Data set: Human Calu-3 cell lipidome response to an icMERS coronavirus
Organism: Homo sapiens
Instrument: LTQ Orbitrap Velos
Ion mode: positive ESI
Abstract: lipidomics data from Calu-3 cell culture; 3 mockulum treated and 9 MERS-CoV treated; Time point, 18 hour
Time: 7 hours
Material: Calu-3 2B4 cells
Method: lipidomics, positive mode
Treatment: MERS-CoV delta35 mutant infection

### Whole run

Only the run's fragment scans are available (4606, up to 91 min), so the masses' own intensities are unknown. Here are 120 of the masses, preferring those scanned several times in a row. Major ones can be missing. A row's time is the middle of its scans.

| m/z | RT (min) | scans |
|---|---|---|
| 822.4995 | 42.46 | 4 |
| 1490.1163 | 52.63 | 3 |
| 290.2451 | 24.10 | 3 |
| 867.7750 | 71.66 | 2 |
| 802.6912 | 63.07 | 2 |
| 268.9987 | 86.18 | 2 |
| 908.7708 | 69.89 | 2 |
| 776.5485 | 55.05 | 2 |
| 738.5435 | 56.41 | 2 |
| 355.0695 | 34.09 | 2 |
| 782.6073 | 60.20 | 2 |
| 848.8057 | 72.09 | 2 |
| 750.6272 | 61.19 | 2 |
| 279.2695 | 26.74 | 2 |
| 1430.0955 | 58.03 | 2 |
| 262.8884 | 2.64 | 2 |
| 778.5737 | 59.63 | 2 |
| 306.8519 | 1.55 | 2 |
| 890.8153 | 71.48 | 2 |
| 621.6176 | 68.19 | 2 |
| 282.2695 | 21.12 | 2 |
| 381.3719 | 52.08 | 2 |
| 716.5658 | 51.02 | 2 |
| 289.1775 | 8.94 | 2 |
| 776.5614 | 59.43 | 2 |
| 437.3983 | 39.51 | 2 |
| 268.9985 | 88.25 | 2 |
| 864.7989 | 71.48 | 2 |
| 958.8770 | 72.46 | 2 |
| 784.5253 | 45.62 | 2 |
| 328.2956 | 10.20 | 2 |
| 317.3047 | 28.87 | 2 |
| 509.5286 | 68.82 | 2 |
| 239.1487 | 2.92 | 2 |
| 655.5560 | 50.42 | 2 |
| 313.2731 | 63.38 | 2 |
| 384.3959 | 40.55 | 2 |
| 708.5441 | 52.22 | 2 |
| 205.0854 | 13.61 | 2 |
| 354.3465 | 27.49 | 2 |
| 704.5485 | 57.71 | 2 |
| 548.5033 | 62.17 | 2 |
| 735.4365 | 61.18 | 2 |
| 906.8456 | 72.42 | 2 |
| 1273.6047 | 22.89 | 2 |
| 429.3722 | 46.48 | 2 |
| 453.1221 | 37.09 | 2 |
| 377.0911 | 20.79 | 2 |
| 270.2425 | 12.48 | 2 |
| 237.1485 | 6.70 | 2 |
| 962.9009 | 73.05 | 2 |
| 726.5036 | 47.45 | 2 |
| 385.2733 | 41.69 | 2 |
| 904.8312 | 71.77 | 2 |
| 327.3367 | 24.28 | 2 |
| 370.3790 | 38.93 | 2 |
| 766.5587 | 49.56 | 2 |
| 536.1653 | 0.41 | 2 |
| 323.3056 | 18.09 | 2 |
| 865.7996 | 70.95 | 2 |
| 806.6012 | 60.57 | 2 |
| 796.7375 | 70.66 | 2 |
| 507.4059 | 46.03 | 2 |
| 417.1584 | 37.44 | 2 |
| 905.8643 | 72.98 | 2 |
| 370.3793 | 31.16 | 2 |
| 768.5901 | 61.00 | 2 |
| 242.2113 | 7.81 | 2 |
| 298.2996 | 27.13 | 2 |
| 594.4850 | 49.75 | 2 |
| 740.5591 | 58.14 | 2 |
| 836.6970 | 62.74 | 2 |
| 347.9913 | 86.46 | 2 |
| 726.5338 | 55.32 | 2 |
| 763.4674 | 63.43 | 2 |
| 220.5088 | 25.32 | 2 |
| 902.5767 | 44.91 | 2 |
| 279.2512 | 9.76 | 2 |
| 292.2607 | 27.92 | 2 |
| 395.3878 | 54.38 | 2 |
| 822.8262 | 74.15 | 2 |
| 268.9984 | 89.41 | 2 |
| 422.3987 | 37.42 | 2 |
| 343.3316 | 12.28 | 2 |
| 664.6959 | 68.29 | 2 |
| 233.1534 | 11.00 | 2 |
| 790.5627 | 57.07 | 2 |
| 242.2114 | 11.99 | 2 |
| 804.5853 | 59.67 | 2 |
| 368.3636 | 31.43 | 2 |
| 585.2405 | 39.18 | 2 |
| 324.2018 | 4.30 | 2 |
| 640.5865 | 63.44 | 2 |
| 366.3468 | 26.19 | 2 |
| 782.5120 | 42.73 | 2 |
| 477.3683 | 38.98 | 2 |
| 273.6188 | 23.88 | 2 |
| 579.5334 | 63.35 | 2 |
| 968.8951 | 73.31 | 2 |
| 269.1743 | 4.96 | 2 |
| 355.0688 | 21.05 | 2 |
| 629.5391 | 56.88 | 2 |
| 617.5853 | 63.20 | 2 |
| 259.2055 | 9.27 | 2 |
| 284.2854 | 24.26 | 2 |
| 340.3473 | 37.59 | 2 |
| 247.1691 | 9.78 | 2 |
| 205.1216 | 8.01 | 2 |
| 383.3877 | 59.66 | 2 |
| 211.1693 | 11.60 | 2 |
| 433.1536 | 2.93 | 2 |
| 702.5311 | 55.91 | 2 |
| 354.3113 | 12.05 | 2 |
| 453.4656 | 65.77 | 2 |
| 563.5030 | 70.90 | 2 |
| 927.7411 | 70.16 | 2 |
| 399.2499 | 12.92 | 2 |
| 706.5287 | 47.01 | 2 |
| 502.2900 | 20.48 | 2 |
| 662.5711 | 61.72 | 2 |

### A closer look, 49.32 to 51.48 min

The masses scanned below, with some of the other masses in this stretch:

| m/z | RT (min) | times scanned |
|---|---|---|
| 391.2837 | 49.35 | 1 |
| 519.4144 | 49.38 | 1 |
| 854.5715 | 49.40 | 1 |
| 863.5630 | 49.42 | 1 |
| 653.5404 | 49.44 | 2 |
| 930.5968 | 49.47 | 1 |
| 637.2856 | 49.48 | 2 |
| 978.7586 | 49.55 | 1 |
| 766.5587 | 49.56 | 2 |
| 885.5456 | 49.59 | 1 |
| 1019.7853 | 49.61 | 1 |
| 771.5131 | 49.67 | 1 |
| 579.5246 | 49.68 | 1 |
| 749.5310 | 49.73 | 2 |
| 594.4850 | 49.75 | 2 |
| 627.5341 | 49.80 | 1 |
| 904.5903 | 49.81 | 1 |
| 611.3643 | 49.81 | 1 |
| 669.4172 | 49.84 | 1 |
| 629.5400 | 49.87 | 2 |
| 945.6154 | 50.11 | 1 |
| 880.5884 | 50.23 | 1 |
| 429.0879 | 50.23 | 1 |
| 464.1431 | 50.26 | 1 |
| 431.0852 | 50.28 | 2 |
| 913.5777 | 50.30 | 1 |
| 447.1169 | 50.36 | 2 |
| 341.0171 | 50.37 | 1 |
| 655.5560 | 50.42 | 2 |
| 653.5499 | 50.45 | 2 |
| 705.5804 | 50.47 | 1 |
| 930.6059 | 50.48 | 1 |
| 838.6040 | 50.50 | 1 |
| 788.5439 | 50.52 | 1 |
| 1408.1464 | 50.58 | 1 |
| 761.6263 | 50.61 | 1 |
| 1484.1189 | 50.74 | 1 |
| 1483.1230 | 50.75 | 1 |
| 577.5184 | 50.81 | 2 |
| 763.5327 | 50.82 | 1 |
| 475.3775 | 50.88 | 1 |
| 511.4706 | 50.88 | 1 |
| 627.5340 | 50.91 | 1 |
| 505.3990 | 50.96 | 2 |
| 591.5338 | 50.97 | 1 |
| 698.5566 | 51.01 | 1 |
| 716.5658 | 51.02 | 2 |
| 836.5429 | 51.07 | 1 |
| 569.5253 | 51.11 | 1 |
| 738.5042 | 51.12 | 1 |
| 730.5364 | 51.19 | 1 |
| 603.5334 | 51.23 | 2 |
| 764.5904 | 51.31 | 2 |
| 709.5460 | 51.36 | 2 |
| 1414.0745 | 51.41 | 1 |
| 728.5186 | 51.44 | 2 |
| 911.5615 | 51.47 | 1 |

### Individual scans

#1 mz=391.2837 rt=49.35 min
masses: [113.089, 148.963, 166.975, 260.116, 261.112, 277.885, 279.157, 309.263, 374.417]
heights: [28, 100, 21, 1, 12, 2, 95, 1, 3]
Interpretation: Ion formula probably C24H39O4+. A better scan would help confirm this. Much of the strong signal is not assigned to this ion.

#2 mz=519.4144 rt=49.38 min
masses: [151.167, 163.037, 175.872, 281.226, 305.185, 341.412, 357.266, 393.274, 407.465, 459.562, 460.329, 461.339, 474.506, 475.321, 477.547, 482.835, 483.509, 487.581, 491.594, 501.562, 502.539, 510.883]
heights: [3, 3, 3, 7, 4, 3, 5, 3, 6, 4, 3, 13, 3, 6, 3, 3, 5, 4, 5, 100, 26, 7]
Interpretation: Ion formula probably C31H55N2O4+. A better scan would help confirm this.

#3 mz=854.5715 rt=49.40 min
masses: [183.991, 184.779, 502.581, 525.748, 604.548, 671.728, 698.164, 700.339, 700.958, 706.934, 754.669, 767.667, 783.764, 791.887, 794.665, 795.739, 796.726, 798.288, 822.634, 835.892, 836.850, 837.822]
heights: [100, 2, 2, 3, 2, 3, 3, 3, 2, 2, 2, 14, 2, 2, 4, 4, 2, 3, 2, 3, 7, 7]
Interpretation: Ion formula probably C43H85NO13P+. A better scan would help confirm this.

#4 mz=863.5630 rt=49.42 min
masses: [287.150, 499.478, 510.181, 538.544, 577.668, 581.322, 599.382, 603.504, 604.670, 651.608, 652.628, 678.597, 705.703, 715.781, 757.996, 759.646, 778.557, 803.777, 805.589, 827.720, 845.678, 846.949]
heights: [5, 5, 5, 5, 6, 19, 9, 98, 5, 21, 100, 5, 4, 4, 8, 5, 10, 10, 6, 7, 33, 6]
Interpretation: Ion formula probably C45H84O13P+. A better scan would help confirm this. Much of the strong signal is not assigned to this ion.

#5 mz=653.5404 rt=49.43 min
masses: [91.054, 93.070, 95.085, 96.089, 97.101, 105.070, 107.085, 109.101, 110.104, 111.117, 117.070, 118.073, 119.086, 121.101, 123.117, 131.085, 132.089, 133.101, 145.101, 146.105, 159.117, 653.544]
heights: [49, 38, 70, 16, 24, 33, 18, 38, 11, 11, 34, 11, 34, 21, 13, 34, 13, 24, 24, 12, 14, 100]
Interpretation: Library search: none. No formula scored well. Low-mass fragments fit 159.117 C12H15+, 145.101 C11H13+, 133.101 C10H13+, 131.085 C10H11+, 123.117 C9H15+, 121.101 C9H13+, 119.086 C9H11+, 117.070 C9H9+, 111.117 C8H15+, 109.101 C8H13+, 107.085 C8H11+, 105.070 C8H9+, 97.101 C7H13+, 95.085 C7H11+, 93.070 C7H9+, 91.054 C7H7+.

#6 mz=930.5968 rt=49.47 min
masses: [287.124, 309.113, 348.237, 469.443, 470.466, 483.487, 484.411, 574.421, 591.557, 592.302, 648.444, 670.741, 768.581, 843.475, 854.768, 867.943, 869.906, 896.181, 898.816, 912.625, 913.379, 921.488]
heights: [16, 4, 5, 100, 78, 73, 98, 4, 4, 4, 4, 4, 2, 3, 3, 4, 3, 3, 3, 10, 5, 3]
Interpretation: Ion formula probably C49H87NO13P+. The selected precursor is its M+2 isotope peak.

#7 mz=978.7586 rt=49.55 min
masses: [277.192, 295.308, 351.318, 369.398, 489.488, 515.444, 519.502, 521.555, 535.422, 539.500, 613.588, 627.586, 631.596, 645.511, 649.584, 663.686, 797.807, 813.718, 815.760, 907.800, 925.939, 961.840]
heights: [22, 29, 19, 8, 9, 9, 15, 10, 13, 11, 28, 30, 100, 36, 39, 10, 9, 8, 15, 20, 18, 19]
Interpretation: Ion formula probably C57H104NO11+. A better scan would help confirm this.

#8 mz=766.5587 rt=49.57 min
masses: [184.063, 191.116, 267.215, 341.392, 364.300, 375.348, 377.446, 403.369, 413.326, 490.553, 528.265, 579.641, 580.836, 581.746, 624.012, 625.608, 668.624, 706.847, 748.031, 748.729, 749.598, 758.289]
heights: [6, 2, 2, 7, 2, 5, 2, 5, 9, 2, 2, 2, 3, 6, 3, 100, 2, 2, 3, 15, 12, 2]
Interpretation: Ion formula probably C40H81NO10P+. Much of the strong signal is not assigned to this ion.

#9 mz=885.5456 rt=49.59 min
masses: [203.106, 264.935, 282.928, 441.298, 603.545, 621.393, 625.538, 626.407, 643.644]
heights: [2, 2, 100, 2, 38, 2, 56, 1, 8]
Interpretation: Composition C45H83NaO13P+; not identified further. A better scan would help confirm this. Much of the strong signal is not assigned to this ion.

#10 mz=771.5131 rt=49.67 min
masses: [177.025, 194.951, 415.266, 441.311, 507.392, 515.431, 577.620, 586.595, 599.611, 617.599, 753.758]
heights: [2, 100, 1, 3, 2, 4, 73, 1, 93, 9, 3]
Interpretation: Ion formula probably C42H76O10P+. A better scan would help confirm this. Much of the strong signal is not assigned to this ion.

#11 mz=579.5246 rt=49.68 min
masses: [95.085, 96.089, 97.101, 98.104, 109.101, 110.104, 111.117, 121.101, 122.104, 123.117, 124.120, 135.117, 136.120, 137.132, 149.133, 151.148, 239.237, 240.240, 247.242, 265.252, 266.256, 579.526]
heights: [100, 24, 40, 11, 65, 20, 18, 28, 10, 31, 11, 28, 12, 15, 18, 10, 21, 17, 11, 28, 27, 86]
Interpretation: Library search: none. Candidate ion formulas, none certain: C39H67N2O+ 0.18. Low-mass fragments fit 151.148 C11H19+, 149.133 C11H17+, 137.132 C10H17+, 135.117 C10H15+, 123.117 C9H15+, 121.101 C9H13+, 111.117 C8H15+, 109.101 C8H13+, 97.101 C7H13+, 95.085 C7H11+.

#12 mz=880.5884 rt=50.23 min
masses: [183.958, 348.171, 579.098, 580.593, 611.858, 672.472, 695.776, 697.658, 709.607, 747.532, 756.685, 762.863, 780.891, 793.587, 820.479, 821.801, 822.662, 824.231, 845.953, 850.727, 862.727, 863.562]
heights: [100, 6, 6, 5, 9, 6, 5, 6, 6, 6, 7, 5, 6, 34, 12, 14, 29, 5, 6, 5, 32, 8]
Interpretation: Ion formula probably C45H87NO13P+. A better scan would help confirm this. Much of the strong signal is not assigned to this ion.

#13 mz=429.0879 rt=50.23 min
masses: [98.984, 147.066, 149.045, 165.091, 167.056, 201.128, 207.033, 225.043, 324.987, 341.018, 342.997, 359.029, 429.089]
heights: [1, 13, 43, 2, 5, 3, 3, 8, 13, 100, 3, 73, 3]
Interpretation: Reads as siloxane background ion. (p = 0.95)

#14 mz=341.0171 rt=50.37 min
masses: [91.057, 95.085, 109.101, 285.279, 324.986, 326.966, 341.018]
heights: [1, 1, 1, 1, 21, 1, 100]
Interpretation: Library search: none. Candidate ion formulas, none certain: C14H14ClN2O2S2+ 0.30; C10H13O11S+ 0.14.

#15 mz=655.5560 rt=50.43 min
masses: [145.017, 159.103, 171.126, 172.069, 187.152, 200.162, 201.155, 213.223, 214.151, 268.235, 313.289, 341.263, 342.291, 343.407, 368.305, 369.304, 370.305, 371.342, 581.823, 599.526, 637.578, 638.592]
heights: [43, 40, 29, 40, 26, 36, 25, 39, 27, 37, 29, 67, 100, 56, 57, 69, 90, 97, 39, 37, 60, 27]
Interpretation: Ion formula probably C43H73O4+. The selected precursor is its M+2 isotope peak.

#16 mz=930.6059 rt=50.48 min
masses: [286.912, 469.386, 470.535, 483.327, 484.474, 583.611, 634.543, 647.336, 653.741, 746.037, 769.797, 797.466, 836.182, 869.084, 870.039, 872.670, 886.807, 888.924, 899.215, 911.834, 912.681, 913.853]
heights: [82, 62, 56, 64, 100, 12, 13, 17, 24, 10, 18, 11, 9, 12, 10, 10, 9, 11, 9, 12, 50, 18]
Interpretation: Ion formula probably C49H89NO13P+. Much of the strong signal is not assigned to this ion.

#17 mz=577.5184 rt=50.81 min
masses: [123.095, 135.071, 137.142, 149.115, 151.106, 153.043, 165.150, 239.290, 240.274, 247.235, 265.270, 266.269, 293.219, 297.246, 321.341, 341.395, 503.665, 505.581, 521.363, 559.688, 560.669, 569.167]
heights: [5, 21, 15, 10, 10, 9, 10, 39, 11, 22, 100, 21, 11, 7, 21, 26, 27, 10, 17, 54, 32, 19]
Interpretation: Composition C37H69O4+; not identified further. A better scan would help confirm this.

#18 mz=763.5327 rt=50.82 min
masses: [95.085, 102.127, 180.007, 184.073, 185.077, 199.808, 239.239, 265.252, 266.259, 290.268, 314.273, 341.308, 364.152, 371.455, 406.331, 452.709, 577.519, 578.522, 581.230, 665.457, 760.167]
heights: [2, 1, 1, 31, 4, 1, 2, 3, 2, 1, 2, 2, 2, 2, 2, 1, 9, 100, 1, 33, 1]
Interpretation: Ion formula probably C40H77NO10P+. The selected precursor is its M+1 isotope peak.

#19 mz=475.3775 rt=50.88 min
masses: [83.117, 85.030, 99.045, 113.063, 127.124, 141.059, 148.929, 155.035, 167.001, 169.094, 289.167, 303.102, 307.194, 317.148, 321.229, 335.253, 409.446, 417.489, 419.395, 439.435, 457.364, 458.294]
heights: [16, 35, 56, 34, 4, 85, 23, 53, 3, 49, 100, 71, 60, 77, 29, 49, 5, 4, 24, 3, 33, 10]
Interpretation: Composition C30H51O4+; not identified further. A better scan would help confirm this. Much of the strong signal is not assigned to this ion.

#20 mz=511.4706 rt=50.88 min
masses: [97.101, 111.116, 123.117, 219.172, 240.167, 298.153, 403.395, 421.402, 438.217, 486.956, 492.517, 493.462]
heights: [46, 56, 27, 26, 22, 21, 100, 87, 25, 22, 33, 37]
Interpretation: Ion formula probably C32H63O4+.

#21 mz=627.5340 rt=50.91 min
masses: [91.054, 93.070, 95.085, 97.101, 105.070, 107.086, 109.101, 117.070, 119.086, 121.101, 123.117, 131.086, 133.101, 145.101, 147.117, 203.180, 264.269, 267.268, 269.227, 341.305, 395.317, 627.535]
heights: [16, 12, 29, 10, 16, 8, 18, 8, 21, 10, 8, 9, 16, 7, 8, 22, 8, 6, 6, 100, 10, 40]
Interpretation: Ion formula probably C41H71O4+.
Fragment ions: 91.054 C7H7+; 93.070 C7H9+; 95.085 C7H11+; 97.101 C7H13+; 105.070 C8H9+; 107.086 C8H11+; 109.101 C8H13+; 117.070 C9H9+; 119.086 C9H11+; 121.101 C9H13+; 123.117 C9H15+; 131.086 C10H11+; 133.101 C10H13+; 145.101 C11H13+; 147.117 C11H15+; 203.180 C15H23+; 267.268 C18H35O+; 269.227 C20H29+; 341.305 C21H41O3+; 395.317 C24H43O4+; 627.535 C41H71O4+ (precursor)

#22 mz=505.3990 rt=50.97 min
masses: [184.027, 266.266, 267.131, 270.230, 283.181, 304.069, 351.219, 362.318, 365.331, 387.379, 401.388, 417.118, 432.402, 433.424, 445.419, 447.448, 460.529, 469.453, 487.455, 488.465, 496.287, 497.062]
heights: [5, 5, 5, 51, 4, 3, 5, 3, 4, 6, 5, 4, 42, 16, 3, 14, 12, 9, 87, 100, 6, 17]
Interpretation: Reads as siloxane background ion. A better scan would help confirm this. (p = 0.93)

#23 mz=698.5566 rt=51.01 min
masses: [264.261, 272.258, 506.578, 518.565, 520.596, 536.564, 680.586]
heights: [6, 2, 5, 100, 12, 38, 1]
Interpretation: Ion formula probably C40H76NO8+. (p = 0.74).
Fragment ions: 518.565 C36H72N+

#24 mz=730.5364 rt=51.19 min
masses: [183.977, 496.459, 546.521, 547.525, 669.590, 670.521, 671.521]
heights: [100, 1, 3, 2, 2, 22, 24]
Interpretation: Ion formula probably C40H77NO8P+. A better scan would help confirm this. (p = 0.70)

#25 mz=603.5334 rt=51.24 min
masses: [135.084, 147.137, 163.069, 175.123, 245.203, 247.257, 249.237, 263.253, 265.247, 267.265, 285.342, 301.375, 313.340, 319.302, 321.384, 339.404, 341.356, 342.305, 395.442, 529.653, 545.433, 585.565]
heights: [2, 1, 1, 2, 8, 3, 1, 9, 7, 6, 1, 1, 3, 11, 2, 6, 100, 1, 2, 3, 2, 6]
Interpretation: Ion formula probably C39H71O4+. Much of the strong signal is not assigned to this ion.

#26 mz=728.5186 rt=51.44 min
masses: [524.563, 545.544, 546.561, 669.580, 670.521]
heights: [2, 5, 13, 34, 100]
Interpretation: Composition C38H76NNaO8P+; not identified further. A better scan would help confirm this.

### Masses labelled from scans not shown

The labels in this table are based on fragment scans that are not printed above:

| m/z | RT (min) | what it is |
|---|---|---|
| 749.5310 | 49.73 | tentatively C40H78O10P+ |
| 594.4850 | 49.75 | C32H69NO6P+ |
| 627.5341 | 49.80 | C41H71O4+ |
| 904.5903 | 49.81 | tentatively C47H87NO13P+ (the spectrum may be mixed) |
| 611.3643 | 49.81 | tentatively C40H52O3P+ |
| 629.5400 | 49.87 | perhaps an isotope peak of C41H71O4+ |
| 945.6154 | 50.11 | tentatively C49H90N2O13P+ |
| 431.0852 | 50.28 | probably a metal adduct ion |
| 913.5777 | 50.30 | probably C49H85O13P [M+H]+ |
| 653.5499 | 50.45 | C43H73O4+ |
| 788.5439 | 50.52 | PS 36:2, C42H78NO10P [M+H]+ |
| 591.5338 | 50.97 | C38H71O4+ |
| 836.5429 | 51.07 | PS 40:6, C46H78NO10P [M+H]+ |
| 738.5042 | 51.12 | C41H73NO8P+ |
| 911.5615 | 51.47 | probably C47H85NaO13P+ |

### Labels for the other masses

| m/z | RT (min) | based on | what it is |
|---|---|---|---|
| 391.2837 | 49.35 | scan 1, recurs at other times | tentatively C24H39O4+ (the spectrum may be mixed) (perhaps background, or a peak's tail) |
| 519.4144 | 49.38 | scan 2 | tentatively C31H55N2O4+ |
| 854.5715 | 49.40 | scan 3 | tentatively C43H85NO13P+ |
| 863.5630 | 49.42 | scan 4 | tentatively C45H84O13P+ (the spectrum may be mixed) |
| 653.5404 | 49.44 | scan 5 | unlabelled |
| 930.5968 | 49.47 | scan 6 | perhaps an isotope peak of C49H87NO13P+ |
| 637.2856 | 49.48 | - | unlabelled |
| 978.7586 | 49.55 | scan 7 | tentatively C57H104NO11+ |
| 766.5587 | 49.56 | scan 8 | tentatively C40H81NO10P+ (the spectrum may be mixed) |
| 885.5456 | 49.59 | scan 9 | probably C45H83NaO13P+ (the spectrum may be mixed) |
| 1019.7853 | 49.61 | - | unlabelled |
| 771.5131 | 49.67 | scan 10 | tentatively C42H76O10P+ (the spectrum may be mixed) |
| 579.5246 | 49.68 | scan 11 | unlabelled |
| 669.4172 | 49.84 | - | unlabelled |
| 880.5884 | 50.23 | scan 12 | tentatively C45H87NO13P+ (the spectrum may be mixed) |
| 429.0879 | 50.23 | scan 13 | probably a siloxane background ion |
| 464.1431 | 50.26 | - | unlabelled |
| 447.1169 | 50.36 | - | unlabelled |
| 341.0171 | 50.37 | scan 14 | unlabelled |
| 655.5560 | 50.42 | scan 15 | perhaps an isotope peak of C43H73O4+ |
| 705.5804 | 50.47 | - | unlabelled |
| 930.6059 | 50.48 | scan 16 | tentatively C49H89NO13P+ (the spectrum may be mixed) |
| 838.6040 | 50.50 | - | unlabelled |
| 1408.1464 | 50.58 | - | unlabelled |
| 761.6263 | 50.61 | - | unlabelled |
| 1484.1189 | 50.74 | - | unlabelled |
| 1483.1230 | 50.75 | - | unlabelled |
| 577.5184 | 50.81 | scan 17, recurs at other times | probably C37H69O4+ (perhaps background, or a peak's tail) |
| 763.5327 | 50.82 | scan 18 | perhaps an isotope peak of C40H77NO10P+ |
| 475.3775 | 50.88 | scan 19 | probably C30H51O4+ (the spectrum may be mixed) |
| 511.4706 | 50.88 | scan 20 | tentatively C32H63O4+ |
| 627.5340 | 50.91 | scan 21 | tentatively C41H71O4+ |
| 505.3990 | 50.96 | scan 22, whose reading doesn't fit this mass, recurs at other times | unlabelled (perhaps background, or a peak's tail) |
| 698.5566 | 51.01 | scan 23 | tentatively C40H76NO8+ |
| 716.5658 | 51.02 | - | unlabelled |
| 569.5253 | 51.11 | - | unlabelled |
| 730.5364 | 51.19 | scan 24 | tentatively C40H77NO8P+ |
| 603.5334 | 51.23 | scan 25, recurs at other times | tentatively C39H71O4+ (the spectrum may be mixed) (perhaps background, or a peak's tail) |
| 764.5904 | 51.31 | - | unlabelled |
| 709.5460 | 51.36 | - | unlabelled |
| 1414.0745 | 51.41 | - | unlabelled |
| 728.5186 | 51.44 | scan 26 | probably C38H76NNaO8P+ |